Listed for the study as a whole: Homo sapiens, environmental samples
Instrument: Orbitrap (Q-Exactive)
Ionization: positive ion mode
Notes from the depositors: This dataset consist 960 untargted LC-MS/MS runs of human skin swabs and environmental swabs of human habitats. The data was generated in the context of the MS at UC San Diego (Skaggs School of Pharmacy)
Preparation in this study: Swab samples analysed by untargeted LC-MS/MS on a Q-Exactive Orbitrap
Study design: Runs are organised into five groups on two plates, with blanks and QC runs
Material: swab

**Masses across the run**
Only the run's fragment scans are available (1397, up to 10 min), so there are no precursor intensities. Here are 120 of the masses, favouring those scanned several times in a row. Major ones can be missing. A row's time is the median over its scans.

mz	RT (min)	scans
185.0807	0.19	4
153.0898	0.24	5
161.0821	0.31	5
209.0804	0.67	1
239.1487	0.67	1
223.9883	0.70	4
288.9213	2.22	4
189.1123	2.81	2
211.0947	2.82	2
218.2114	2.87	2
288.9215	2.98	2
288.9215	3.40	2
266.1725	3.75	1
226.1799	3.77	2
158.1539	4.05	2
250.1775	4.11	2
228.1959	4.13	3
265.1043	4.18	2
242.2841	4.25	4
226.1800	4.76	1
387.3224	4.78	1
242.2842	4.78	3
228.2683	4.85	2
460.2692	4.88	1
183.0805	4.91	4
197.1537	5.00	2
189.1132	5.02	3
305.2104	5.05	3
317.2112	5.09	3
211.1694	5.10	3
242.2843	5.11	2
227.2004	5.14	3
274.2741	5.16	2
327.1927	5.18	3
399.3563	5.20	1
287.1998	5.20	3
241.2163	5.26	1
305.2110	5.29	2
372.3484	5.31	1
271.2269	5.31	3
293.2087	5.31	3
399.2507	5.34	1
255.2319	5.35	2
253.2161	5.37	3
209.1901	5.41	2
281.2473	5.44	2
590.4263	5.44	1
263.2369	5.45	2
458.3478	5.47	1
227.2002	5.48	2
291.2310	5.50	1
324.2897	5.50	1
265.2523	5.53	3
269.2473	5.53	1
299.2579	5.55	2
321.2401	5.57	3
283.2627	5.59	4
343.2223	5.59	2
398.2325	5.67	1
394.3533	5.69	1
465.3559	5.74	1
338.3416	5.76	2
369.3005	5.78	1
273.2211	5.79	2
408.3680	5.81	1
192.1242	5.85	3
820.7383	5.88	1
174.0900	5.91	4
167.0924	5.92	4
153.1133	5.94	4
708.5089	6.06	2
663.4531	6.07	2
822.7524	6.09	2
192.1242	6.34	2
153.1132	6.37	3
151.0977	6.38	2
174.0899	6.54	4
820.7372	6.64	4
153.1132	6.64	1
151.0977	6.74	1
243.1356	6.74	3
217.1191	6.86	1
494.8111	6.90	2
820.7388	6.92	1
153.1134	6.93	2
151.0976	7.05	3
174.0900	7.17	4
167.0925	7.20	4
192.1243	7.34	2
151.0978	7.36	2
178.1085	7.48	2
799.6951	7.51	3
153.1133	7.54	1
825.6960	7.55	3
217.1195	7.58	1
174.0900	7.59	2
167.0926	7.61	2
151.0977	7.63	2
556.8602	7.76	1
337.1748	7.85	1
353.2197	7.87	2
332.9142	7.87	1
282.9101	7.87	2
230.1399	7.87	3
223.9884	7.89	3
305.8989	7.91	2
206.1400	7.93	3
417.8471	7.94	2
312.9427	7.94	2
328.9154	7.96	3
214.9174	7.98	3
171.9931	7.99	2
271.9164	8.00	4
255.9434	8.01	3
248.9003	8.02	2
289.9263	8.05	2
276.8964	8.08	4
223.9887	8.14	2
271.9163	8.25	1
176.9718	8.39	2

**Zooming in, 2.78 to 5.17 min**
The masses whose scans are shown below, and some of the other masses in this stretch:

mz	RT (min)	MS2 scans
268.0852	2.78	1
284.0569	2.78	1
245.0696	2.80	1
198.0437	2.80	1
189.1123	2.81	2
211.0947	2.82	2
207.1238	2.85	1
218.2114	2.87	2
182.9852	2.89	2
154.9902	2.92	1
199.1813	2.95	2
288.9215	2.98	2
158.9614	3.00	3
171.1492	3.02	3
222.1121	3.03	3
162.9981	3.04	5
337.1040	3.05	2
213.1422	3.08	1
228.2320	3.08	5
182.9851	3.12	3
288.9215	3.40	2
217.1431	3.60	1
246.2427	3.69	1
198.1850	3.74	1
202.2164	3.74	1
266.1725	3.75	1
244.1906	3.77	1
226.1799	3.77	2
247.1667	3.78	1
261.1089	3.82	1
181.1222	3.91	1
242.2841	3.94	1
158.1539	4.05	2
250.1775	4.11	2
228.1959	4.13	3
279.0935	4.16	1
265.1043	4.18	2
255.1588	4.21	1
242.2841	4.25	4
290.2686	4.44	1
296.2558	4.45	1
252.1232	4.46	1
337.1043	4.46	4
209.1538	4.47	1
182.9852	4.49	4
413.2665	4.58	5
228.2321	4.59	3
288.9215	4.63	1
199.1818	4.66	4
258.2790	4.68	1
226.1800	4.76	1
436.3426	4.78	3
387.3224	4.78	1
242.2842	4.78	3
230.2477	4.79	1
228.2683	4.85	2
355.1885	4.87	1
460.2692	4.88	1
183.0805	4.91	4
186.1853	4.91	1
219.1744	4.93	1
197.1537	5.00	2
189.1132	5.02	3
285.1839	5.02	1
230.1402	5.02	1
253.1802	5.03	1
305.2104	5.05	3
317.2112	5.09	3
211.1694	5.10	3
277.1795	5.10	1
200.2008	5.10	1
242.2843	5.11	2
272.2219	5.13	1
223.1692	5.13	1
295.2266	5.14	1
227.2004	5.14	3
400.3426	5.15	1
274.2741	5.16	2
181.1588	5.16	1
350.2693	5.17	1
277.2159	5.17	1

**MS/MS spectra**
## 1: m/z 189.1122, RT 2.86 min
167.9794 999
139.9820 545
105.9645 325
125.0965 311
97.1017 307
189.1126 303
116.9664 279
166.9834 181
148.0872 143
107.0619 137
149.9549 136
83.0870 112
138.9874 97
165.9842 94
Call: Tentative composition C9H17O4+. Some main peaks are unassigned, so the spectrum may be mixed.

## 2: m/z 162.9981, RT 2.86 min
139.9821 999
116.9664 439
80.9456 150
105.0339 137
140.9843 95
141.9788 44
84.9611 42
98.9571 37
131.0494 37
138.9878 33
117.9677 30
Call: Likely inorganic or metal-containing ion. (p = 0.80)

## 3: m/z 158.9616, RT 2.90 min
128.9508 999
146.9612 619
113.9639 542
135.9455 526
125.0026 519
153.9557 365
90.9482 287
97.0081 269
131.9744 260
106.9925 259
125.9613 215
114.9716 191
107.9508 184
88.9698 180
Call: Likely salt cluster ion. (p = 0.80)

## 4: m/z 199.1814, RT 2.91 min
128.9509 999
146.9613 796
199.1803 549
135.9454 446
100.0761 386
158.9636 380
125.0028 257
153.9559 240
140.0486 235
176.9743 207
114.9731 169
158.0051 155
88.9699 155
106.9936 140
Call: Small ions: 100.0761 C5H10NO+.

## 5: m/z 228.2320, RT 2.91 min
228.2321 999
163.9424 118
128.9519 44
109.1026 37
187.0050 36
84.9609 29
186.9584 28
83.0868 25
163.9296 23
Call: Composition C14H30NO+; not identified further. A better scan would help confirm this.

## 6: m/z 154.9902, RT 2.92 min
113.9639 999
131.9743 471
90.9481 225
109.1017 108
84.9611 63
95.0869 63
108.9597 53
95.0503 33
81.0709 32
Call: Probably not a sample metabolite as such: iron adduct ion, FeC4H7N2O+. (p = 0.92)

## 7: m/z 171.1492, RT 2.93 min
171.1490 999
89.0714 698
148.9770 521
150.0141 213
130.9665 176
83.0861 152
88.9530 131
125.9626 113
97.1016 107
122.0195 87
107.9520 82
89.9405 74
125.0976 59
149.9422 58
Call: Composition C9H19N2O+; not identified further. A better scan would help confirm this.

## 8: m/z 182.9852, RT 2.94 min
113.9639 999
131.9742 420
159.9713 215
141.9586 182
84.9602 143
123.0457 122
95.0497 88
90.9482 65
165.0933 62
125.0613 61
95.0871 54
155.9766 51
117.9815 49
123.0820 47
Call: Likely inorganic or metal-containing ion. (p = 0.80)

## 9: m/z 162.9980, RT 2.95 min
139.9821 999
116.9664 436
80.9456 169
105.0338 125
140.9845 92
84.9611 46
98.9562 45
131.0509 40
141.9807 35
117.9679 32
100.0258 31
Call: Likely inorganic or metal-containing ion. (p = 0.80)

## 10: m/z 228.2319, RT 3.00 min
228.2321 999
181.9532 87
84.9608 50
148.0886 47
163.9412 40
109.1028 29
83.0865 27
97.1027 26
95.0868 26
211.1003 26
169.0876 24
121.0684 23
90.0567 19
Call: Composition C14H30NO+; not identified further. A better scan would help confirm this.

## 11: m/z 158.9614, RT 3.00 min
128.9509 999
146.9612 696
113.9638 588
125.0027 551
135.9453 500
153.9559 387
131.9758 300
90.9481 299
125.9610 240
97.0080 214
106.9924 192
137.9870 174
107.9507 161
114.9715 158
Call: Likely salt cluster ion. (p = 0.80)

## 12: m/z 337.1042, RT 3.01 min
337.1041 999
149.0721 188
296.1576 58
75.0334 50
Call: Composition C18H18NaO5+; not identified further. Another ion of the same compound would help confirm this.

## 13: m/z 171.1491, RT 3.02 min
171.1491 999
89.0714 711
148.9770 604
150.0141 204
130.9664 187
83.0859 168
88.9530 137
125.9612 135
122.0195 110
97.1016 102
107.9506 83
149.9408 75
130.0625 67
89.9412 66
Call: Tentative composition C9H19N2O+.

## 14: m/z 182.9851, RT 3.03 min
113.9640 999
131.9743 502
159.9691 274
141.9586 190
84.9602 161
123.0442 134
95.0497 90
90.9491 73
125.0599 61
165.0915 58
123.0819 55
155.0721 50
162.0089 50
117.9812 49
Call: Probably not a sample metabolite as such: iron adduct ion, FeC5H7N2O2+. (p = 0.93)

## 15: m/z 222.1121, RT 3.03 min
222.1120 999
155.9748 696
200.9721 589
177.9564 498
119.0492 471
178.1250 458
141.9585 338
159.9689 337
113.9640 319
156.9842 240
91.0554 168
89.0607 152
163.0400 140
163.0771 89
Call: Tentative composition C12H16NO3+. A better scan would help confirm this. Some main peaks are unassigned, so the spectrum may be mixed.

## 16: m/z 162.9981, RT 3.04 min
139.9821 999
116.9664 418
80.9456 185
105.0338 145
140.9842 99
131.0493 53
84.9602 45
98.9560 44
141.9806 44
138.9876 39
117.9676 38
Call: Likely inorganic or metal-containing ion. (p = 0.80)

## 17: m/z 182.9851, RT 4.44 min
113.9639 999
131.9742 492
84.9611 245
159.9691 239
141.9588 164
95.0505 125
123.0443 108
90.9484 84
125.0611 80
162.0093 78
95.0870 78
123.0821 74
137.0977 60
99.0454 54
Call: Likely inorganic or metal-containing ion. (p = 0.80)

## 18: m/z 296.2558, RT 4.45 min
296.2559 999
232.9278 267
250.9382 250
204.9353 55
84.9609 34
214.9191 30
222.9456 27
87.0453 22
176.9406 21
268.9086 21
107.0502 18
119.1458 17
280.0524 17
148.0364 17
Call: Likely inorganic or metal-containing ion. (p = 0.80)

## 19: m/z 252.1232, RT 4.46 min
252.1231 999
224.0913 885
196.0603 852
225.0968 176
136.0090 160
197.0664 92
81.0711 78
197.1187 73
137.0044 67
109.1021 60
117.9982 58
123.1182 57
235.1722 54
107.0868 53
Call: Tentative composition C13H18NO4+. A better scan would help confirm this.

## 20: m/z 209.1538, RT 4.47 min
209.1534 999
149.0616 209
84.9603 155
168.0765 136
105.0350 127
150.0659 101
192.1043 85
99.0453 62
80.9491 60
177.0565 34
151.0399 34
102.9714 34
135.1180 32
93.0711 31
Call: Composition C13H21O2+; not identified further. A better scan would help confirm this.

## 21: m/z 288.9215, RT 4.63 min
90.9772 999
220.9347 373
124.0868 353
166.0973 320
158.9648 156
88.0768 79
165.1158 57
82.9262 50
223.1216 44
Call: Likely inorganic or metal-containing ion. (p = 0.80)

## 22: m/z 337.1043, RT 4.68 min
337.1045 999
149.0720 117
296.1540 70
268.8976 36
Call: Composition C18H18NaO5+; not identified further. Another ion of the same compound would help confirm this.

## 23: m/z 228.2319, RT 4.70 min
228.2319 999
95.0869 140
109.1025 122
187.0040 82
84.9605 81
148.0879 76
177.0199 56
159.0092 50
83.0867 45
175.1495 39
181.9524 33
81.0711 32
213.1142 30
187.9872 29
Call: Tentative composition C14H30NO+.

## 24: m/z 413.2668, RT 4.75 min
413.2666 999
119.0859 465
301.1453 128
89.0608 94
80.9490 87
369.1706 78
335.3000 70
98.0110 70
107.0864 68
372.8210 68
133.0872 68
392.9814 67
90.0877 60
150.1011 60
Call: Tentatively 7alpha-hydroxy-3-oxo-5beta-cholan-24-oate, CC(CCC(=O)O)C1CCC2C3C(O)CC4CC(=O)CCC4(C)C3CCC12C or a related isomer (C24H38O4, [M+Na]+). A better scan would help confirm this. (p = 0.53).
Assigned peaks: 413.2666 C24H38NaO4+ (precursor); 119.0859 C9H11+; 107.0864 C8H11+
Possible structures for C24H38O4 [M+Na]+ (probability): 19% 7alpha-hydroxy-3-oxo-5beta-cholan-24-oate, CC(CCC(=O)O)C1CCC2C3C(O)CC4CC(=O)CCC4(C)C3CCC12C; 12% CC(CCC(=O)O)C1CCC2C3CC(=O)C4CC(O)CCC4(C)C3CCC12C; 10% Apocholic acid, CC(CCC(=O)O)C1CCC2=C3CCC4CC(O)CCC4(C)C3CC(O)C21C; 5% 3beta-Hydroxy-11-oxo-5beta-cholan-24-oic Acid, CC(CCC(=O)O)C1CCC2C3CCC4CC(O)CCC4(C)C3C(=O)CC12C; 54% none of these

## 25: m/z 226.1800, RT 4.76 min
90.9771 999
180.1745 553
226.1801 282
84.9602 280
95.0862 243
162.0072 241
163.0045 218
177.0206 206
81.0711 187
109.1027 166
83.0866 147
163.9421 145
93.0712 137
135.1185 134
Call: Tentative composition C13H24NO2+. Some main peaks are unassigned, so the spectrum may be mixed.

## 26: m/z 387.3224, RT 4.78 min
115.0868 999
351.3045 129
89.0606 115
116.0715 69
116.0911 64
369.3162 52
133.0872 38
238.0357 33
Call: Tentative composition C21H43N2O4+. A better scan would help confirm this. (p = 0.77).
Assigned peaks: 116.0715 C5H10NO2+; 115.0868 C5H11N2O+

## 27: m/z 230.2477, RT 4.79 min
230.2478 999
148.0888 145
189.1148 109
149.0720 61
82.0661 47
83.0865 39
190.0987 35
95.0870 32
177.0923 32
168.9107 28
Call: Tentative composition C14H32NO+.

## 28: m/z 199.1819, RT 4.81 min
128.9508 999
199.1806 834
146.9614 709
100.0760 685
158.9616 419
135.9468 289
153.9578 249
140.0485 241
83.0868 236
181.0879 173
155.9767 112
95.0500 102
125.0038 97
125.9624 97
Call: Small ions: 100.0760 C5H10NO+.

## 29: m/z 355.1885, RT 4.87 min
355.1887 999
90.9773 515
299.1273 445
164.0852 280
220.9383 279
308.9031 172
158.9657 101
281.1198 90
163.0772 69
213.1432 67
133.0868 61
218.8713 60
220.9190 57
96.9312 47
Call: Tentative composition C20H28NaO4+. A better scan would help confirm this.

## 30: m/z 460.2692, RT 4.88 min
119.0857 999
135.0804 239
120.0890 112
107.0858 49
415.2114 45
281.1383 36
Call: Tentative composition C26H38NO6+. A better scan would help confirm this. (p = 0.86).
Assigned peaks: 135.0804 C9H11O+; 119.0857 C9H11+; 107.0858 C8H11+

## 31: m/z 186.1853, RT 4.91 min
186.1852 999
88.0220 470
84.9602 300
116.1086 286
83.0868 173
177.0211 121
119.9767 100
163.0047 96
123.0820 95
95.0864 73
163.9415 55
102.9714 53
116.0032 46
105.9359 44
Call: Tentative composition C11H24NO+. Some main peaks are unassigned, so the spectrum may be mixed.

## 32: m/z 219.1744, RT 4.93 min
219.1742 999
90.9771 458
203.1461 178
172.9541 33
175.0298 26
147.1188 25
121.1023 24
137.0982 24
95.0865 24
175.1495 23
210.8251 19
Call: Tentative composition C15H23O+.

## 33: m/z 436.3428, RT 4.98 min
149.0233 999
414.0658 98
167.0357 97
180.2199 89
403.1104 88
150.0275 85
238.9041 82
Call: Composition C26H46NO4+; not identified further. (p = 0.95). Class: Benzene and substituted derivatives. A better scan would help confirm this.
Assigned peaks: 149.0233 C8H5O3+
Possible structures for C26H42O4 [M+NH4]+ (probability): 26% Dinonyl phthalate, CCCCCCCCCOC(=O)c1ccccc1C(=O)OCCCCCCCCC; 8% 2-octadecoxycarbonylbenzoic acid, CCCCCCCCCCCCCCCCCCOC(=O)c1ccccc1C(=O)O; 5% Octyl decyl phthalate, CCCCCCCCCCOC(=O)c1ccccc1C(=O)OCCCCCCCC; 3% 2-(11-methylheptadecoxycarbonyl)benzoic acid, CCCCCCC(C)CCCCCCCCCCOC(=O)c1ccccc1C(=O)O; 3% Di(2,6-dimethyl-4-heptyl) phthalate, CC(C)CC(CC(C)C)OC(=O)c1ccccc1C(=O)OC(CC(C)C)CC(C)C; 55% none of these

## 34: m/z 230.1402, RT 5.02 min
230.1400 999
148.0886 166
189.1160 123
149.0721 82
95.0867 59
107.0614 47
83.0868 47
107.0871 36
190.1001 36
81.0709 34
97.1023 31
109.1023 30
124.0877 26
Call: Tentative composition C12H16N5+. The call may need more than this one scan.

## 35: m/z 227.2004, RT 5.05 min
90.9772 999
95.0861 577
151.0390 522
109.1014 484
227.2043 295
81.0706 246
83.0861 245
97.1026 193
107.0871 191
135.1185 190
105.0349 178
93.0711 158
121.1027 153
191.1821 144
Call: Composition C14H27O2+; not identified further. A better scan would help confirm this.

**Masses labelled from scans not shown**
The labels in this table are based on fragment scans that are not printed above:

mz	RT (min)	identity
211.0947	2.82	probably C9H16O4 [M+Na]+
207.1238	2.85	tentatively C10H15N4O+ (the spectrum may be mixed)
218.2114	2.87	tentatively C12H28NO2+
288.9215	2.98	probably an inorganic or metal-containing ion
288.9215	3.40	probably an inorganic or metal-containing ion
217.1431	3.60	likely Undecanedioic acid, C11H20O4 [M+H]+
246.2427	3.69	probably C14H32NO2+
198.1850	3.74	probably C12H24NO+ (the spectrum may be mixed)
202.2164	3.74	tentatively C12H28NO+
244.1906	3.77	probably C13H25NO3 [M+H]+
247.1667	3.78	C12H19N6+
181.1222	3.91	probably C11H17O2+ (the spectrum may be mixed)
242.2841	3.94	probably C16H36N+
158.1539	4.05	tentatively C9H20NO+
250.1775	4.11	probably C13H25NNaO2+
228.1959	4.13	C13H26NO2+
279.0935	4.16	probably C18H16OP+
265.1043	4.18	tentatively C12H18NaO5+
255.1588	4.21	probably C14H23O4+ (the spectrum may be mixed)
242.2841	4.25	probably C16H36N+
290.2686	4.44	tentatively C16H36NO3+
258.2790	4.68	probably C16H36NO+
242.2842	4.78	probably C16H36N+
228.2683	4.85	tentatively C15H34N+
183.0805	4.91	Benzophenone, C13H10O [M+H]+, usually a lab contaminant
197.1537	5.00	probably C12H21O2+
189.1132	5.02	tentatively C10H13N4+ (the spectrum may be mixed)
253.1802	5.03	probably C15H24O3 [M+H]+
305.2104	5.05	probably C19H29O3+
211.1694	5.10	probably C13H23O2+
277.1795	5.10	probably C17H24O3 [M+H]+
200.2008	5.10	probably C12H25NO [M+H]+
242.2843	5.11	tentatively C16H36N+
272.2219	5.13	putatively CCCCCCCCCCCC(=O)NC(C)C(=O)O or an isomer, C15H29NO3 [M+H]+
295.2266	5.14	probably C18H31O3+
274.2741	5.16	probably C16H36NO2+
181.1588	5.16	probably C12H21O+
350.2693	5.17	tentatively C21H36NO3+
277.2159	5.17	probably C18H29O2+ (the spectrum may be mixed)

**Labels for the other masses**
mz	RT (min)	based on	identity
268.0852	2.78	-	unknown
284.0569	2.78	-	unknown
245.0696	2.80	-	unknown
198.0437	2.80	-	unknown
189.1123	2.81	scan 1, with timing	probably [M+H]+ of the molecule that gives 211.0947 (C9H16O4)
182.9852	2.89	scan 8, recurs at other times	probably an inorganic or metal-containing ion (perhaps background, or a peak's tail)
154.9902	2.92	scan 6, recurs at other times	probably an iron adduct ion (perhaps background, or a peak's tail)
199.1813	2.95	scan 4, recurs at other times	unknown (perhaps background, or a peak's tail)
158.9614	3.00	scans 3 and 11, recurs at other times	probably a salt cluster ion (perhaps background, or a peak's tail)
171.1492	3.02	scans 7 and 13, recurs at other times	probably C9H19N2O+ (perhaps background, or a peak's tail)
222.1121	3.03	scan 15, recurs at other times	tentatively C12H16NO3+ (the spectrum may be mixed) (perhaps background, or a peak's tail)
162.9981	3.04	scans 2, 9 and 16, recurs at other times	probably an inorganic or metal-containing ion (perhaps background, or a peak's tail)
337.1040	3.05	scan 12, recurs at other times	probably C18H18NaO5+ (perhaps background, or a peak's tail)
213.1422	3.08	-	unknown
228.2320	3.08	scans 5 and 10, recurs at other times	probably C14H30NO+ (perhaps background, or a peak's tail)
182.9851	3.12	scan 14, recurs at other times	probably an iron adduct ion (perhaps background, or a peak's tail)
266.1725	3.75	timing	probably [M+Na]+ of the molecule that gives 244.1906 (C13H25NO3)
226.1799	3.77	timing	probably [M+H-H2O]+ of the molecule that gives 244.1906 (C13H25NO3)
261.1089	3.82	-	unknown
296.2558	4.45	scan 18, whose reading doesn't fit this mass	unknown
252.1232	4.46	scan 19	tentatively C13H18NO4+
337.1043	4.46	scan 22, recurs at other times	probably C18H18NaO5+ (perhaps background, or a peak's tail)
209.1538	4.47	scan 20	probably C13H21O2+
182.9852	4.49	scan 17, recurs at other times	probably an inorganic or metal-containing ion (perhaps background, or a peak's tail)
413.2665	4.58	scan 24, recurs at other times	tentatively 7alpha-hydroxy-3-oxo-5beta-cholan-24-oate or an isomer, C24H38O4 [M+Na]+ (perhaps background, or a peak's tail)
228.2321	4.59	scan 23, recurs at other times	tentatively C14H30NO+ (perhaps background, or a peak's tail)
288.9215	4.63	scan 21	probably an inorganic or metal-containing ion
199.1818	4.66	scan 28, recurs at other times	unknown (perhaps background, or a peak's tail)
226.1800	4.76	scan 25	tentatively C13H24NO2+ (the spectrum may be mixed)
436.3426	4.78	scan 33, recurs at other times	probably C26H46NO4+ (perhaps background, or a peak's tail)
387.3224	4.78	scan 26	tentatively C21H43N2O4+
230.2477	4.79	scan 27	tentatively C14H32NO+
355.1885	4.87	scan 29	tentatively C20H28NaO4+
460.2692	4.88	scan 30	tentatively C26H38NO6+
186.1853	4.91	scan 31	tentatively C11H24NO+ (the spectrum may be mixed)
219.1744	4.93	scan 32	tentatively C15H23O+
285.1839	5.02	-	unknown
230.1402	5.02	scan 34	tentatively C12H16N5+
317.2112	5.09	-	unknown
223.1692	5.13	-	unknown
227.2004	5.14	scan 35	probably C14H27O2+
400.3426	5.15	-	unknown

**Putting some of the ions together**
- At 2.82 min, 2 masses probably come from one molecule, C9H16O4: 211.0947 [M+Na]+ and 189.1123 [M+H]+.
- At 3.77 min, 3 masses probably come from one molecule, C13H25NO3: 244.1906 [M+H]+, 266.1725 [M+Na]+ and 226.1799 [M+H-H2O]+.